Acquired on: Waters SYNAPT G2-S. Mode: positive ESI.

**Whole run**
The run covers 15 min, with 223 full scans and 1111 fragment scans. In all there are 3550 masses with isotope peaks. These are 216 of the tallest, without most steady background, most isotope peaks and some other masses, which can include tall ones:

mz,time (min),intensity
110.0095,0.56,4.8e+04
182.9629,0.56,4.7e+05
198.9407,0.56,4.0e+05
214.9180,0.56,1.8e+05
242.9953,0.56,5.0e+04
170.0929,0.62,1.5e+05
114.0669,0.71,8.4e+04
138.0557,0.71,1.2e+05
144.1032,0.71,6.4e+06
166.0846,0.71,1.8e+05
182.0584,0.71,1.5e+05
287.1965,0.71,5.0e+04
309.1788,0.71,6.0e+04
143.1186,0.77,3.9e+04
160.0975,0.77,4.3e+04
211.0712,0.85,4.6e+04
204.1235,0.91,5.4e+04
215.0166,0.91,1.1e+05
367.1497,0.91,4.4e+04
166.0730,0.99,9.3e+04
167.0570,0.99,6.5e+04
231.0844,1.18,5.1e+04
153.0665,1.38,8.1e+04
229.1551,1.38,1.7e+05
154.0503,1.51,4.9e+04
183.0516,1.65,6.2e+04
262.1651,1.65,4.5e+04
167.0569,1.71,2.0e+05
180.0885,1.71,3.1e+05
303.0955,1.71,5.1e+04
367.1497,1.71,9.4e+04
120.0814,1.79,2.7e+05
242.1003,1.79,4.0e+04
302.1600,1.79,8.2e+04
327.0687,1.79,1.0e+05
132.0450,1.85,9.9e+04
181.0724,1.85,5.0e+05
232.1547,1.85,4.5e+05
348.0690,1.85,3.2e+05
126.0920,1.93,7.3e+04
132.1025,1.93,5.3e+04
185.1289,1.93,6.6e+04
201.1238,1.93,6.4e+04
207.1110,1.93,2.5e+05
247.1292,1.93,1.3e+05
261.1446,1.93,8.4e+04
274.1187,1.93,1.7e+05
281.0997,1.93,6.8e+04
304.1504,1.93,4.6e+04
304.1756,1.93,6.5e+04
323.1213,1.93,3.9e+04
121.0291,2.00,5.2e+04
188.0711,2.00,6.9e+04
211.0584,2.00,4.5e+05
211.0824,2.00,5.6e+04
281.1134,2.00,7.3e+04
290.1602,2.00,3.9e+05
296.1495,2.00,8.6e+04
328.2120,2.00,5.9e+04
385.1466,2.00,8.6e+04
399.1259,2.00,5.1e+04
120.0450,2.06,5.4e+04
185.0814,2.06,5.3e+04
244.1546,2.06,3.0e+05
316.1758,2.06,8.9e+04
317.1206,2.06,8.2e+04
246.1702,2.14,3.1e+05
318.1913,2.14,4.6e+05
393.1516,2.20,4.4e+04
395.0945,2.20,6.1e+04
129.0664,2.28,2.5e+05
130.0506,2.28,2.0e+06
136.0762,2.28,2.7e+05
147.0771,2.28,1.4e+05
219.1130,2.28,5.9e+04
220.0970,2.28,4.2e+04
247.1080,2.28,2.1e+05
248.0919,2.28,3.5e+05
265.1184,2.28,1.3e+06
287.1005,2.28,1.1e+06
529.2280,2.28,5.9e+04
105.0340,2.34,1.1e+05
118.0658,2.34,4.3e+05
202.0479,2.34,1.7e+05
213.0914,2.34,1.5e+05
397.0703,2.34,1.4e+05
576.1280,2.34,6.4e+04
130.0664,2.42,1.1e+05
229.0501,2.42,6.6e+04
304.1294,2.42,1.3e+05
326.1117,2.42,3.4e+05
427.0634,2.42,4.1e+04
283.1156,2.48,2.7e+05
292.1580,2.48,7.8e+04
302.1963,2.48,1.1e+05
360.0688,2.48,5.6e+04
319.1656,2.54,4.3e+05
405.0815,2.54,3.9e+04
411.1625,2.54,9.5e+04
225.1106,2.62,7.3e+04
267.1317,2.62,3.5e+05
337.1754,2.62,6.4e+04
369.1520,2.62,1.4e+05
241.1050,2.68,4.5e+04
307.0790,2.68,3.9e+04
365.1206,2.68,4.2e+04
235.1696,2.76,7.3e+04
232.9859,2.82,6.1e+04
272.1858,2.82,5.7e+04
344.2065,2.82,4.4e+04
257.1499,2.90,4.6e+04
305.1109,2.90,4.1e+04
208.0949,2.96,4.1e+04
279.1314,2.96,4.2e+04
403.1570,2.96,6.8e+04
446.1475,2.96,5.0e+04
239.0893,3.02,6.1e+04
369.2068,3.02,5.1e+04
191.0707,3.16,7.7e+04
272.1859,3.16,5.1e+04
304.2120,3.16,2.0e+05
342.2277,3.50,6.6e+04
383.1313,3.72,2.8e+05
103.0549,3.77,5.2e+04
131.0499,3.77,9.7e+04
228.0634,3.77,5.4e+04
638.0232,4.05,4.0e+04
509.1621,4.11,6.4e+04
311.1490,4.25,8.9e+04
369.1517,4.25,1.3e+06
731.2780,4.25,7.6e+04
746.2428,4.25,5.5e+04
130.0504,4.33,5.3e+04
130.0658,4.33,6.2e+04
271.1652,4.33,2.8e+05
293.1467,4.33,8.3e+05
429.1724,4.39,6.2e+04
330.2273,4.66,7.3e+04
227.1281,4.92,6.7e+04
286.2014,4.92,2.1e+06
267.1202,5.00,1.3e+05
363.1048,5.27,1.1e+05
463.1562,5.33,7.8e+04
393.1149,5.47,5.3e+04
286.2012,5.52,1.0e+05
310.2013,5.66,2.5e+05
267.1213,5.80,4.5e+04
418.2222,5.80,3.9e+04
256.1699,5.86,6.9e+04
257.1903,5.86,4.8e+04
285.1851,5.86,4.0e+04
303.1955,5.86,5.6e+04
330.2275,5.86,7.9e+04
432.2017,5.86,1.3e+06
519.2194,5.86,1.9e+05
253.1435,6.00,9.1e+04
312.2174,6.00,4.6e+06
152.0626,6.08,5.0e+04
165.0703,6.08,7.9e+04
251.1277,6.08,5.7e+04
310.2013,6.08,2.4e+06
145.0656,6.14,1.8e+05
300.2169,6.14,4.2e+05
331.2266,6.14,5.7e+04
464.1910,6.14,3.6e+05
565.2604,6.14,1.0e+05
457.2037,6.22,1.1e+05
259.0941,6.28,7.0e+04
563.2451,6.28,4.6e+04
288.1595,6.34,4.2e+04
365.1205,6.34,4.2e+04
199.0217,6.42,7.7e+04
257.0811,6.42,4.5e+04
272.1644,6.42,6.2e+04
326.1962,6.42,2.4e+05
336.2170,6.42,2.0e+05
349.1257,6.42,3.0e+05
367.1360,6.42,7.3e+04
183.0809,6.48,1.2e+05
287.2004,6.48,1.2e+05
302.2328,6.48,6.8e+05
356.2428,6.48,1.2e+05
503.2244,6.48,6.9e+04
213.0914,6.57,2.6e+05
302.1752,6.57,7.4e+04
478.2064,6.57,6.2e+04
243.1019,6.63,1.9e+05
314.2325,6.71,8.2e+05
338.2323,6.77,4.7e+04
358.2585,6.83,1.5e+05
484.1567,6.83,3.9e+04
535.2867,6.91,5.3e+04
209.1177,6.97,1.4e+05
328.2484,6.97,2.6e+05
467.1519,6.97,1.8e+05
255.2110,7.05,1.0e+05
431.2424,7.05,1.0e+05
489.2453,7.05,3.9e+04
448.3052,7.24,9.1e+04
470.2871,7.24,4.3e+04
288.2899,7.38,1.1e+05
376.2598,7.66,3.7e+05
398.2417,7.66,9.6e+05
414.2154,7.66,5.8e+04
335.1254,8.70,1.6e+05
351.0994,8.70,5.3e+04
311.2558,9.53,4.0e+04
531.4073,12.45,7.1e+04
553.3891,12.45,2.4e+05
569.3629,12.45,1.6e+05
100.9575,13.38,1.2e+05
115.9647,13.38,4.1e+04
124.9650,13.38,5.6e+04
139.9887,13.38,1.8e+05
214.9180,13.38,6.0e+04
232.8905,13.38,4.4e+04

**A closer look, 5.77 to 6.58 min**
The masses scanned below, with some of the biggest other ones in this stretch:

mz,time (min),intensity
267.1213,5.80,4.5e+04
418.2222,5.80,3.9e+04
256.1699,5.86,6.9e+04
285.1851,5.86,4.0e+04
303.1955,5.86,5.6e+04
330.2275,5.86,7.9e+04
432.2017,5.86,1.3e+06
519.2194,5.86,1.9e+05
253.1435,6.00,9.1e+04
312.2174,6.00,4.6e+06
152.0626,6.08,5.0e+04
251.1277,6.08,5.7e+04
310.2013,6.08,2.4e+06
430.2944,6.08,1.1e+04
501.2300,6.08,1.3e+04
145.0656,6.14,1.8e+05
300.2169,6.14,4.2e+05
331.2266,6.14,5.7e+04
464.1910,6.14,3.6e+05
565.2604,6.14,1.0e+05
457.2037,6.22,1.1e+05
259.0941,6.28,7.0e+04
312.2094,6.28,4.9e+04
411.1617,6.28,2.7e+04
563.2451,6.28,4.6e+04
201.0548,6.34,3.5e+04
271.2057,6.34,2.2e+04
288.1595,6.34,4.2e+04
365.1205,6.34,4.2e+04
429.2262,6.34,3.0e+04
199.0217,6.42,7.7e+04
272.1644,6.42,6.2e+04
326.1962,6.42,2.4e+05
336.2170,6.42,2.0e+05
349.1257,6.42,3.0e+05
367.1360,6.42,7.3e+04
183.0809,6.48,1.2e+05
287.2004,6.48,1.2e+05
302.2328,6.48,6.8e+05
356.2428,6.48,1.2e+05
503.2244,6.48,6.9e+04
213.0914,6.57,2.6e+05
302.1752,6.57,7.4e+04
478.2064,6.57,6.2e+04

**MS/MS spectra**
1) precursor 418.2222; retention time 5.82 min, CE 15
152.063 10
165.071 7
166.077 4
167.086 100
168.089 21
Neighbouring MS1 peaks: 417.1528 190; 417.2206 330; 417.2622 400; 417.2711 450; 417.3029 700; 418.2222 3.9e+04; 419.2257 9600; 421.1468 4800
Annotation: The ion is C23H32NO6+. Estimated probability 0.98.
Annotated peaks: m/z 167.086 C13H11+ | m/z 165.071 C13H9+

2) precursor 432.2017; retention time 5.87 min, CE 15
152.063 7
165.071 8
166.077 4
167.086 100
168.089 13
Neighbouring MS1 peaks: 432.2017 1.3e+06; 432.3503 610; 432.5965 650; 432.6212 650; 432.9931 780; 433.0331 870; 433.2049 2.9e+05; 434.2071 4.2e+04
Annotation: [M]+ of Diphenhydramine N-glucuronide (C23H30NO7); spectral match. C[N+](C)(CCOC(c1ccccc1)c1ccccc1)C1OC(C(=O)O)C(O)C(O)C1O.
Annotated peaks: m/z 167.086 C13H11+ (*C(c1ccccc1)c1ccccc1) | m/z 165.071 C13H9+

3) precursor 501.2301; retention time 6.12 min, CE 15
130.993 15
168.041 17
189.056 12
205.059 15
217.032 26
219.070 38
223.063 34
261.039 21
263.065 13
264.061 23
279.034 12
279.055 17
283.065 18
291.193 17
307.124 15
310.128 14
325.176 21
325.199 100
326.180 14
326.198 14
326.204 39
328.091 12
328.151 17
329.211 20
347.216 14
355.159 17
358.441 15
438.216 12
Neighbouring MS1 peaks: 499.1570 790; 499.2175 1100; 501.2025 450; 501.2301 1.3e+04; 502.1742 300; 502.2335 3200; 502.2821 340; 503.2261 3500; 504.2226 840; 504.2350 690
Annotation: Neutral losses: C6H8O6 to 325.199.

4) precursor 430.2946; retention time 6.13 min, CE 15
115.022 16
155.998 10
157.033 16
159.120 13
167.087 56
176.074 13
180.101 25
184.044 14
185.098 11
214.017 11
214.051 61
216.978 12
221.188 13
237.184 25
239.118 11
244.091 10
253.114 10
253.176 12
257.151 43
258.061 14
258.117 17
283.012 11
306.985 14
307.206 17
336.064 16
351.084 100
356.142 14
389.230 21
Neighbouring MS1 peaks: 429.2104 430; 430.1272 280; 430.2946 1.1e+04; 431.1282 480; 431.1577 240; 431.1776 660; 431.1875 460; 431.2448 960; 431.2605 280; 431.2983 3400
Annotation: Not annotated.

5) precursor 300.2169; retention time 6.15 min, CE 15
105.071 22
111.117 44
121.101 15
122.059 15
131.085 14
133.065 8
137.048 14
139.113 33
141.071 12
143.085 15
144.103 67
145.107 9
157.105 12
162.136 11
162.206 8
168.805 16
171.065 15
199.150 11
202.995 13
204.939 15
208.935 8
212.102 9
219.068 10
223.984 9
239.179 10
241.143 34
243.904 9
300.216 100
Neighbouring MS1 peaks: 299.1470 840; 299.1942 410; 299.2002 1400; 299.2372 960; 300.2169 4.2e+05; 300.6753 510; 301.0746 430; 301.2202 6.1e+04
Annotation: Best ion formula, uncertain: C16H30NO4+. Estimated probability 0.59.
Annotated peaks: m/z 300.216 C16H30NO4+ (precursor) | m/z 241.143 C13H21O4+ (loss of C3H9N) | m/z 199.150 C15H19+ | m/z 171.065 C8H11O4+ | m/z 144.103 C7H14NO2+ | m/z 143.085 C11H11+ | m/z 141.071 C11H9+ | m/z 139.113 C9H15O+ | m/z 133.065 C9H9O+ | m/z 131.085 C10H11+ | m/z 122.059 C7H8NO+ | m/z 121.101 C9H13+ | m/z 111.117 C8H15+ | m/z 105.071 C8H9+

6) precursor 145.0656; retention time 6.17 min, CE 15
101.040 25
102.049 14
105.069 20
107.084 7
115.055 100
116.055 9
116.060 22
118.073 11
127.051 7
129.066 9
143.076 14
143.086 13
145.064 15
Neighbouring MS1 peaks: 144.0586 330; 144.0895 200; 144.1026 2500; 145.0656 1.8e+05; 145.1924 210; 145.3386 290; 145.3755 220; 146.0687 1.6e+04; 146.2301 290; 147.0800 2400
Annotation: Ion C10H9O+, likely [M+H]+ of C10H8O; structure open. Estimated probability 0.86.
Annotated peaks: m/z 145.064 C10H9O+ (precursor) | m/z 115.055 C9H7+ (loss of CH2O)

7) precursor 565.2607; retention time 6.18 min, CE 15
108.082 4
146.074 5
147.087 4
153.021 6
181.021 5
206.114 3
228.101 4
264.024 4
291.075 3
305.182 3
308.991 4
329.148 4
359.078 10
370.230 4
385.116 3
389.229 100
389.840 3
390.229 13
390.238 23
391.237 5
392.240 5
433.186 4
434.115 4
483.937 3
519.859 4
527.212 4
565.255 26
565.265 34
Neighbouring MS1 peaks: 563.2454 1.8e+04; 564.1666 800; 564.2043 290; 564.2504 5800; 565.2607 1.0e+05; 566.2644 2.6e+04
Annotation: Best ion formula, uncertain: C27H42NaO11+. This scan alone may not settle the call. Estimated probability 0.79.
Annotated peaks: m/z 565.265 C27H42NaO11+ (precursor) | m/z 433.186 C21H30NaO8+ | m/z 389.229 C21H34NaO5+

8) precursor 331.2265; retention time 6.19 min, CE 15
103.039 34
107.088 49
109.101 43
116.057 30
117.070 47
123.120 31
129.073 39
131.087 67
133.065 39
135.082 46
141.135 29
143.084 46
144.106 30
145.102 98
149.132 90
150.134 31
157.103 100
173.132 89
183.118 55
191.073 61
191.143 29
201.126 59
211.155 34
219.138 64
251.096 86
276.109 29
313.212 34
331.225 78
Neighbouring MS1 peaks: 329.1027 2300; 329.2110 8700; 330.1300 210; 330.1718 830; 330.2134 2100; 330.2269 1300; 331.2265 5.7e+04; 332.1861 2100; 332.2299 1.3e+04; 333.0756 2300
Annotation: The ion is C21H31O3+.

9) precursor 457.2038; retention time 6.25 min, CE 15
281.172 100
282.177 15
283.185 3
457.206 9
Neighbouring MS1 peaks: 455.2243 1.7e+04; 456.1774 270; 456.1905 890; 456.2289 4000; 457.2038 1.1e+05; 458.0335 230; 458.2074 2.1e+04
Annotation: Reads as metal adduct ion. Estimated probability 0.64.

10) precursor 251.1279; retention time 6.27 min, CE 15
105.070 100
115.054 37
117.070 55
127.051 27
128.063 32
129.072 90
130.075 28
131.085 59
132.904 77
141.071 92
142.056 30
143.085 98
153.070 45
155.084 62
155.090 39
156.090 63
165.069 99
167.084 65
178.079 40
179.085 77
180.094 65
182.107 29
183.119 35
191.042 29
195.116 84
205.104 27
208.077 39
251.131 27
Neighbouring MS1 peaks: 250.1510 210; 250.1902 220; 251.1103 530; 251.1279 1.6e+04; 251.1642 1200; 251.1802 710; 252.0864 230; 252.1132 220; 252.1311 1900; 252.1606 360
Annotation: Best ion formula, uncertain: C14H19O4+.

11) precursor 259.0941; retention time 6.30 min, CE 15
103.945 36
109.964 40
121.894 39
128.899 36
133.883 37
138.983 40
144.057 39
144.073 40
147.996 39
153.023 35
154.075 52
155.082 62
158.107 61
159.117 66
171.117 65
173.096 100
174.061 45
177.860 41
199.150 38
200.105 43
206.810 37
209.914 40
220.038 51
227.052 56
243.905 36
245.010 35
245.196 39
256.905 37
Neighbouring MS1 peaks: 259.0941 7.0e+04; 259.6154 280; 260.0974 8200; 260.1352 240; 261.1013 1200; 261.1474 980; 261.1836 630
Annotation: Best ion formula, uncertain: C13H16NaO4+. Another ion of the same compound would help confirm this. Much of the strong signal is not assigned to this ion.

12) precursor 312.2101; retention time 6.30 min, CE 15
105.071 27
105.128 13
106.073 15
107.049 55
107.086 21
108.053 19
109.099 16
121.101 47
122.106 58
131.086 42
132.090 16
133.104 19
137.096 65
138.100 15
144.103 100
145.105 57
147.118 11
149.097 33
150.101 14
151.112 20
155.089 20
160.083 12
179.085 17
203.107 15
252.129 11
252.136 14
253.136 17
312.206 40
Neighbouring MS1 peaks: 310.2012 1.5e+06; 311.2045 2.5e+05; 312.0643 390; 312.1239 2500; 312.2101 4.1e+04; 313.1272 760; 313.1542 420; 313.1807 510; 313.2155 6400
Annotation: Neutral losses: C3H9N to 253.136. Low-mass fragments fit 147.118 C11H15+, 131.086 C10H11+, 107.086 C8H11+, 105.071 C8H9+.

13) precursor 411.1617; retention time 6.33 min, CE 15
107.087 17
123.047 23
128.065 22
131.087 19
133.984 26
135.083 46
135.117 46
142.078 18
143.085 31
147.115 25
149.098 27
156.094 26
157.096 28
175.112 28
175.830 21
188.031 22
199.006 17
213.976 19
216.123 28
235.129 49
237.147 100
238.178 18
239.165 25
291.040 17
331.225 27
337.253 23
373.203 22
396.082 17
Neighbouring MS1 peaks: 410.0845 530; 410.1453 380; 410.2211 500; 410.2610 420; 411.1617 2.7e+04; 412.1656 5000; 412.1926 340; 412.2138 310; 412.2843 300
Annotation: Neutral losses: C6H8O6 to 235.129. Low-mass fragments fit 131.087 C10H11+.

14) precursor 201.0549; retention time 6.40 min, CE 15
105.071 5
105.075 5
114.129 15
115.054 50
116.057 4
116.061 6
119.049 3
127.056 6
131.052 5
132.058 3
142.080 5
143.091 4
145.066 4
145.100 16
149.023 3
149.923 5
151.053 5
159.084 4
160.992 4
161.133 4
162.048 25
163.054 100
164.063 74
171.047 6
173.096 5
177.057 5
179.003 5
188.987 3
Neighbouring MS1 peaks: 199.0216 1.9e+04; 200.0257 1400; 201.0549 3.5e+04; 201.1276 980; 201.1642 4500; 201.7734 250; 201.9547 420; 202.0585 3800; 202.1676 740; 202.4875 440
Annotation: Best ion formula, uncertain: C12H9O3+. This scan alone may not settle the call. Much of the strong signal is not assigned to this ion.

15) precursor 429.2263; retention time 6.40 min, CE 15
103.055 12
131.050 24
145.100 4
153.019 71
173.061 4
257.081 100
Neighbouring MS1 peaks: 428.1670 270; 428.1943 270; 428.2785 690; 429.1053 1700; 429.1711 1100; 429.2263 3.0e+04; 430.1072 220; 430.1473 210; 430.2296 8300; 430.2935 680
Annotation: Best ion formula, uncertain: C25H33O6+. This scan alone may not settle the call. Estimated probability 0.78.
Annotated peaks: m/z 257.081 C15H13O4+ | m/z 153.019 C7H5O4+ | m/z 131.050 C9H7O+ | m/z 103.055 C8H7+

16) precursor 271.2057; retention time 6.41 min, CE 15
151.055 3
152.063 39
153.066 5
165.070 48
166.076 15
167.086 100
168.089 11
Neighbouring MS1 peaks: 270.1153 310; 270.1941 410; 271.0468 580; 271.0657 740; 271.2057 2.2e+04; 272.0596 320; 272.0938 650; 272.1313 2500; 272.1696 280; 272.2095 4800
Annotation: Best ion formula, uncertain: C19H27O+. Another ion of the same compound would help confirm this. Much of the strong signal is not assigned to this ion.

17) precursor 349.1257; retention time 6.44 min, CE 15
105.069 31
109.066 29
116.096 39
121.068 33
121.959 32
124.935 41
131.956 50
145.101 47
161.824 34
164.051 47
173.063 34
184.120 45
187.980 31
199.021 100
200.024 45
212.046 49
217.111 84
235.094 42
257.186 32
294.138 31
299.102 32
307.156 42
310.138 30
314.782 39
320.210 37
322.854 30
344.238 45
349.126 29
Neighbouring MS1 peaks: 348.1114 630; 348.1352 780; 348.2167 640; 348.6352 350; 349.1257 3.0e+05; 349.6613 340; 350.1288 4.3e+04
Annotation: Low-mass fragments fit 145.101 C11H13+, 109.066 C7H9O+.

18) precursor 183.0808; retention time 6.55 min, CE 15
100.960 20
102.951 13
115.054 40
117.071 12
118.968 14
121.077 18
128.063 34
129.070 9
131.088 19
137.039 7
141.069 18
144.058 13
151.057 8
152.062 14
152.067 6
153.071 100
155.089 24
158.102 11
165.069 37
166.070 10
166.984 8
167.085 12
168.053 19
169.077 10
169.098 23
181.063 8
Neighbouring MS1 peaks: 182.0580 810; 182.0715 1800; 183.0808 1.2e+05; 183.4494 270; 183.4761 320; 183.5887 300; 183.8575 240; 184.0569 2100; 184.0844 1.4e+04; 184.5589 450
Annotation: The ion is C13H11O+. Estimated probability 0.94.
Possible structures for C13H10O [M+H]+ (probability): Xanthene, c1ccc2c(c1)Cc1ccccc1O2 0.47 | tricyclo[6.5.0.02,7]trideca-1(13),2,4,6,11-pentaen-10-one, O=C1C=CC=C2c3ccccc3C2C1 0.03 | other 0.50
Annotated peaks: m/z 165.069 C13H9+ (loss of H2O) | m/z 153.071 C12H9+ (loss of CH2O) | m/z 141.069 C11H9+ (loss of C2H2O) | m/z 129.070 C10H9+ (loss of C3H2O) | m/z 117.071 C9H9+ (loss of C4H2O) | m/z 115.054 C9H7+ (loss of C4H4O)

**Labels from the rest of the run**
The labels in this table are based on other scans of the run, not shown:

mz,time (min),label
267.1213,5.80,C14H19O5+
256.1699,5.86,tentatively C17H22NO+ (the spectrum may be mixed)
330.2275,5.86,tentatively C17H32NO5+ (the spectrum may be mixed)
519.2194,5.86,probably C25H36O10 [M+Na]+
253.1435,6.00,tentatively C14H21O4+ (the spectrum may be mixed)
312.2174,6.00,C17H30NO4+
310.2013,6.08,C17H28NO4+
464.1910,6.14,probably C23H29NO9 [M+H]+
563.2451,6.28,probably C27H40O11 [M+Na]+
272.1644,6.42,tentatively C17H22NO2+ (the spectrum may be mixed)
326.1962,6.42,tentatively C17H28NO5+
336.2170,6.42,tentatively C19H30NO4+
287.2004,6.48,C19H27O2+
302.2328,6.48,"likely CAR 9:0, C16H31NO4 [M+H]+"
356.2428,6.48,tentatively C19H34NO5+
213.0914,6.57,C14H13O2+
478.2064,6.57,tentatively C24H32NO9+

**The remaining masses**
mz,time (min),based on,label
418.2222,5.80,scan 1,C23H32NO6+
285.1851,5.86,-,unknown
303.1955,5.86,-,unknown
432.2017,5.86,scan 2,"putatively Diphenhydramine N-glucuronide, C23H30NO7 [M]+"
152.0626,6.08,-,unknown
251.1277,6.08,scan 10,tentatively C14H19O4+
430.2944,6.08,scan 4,unknown
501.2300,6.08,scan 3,unknown
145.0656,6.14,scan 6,probably C10H8O [M+H]+
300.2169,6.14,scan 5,tentatively C16H30NO4+
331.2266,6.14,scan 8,probably C21H31O3+
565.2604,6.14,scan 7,tentatively C27H42NaO11+
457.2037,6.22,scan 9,probably a metal adduct ion
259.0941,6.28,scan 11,tentatively C13H16NaO4+ (the spectrum may be mixed)
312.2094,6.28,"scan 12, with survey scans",probably an isotope peak of 310.2013
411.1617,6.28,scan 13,unknown
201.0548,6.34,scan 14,tentatively C12H9O3+ (the spectrum may be mixed)
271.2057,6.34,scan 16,tentatively C19H27O+ (the spectrum may be mixed)
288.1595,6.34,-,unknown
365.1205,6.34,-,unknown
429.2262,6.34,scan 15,tentatively C25H33O6+
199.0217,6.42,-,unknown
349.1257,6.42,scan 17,unknown
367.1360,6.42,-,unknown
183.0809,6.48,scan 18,C13H11O+
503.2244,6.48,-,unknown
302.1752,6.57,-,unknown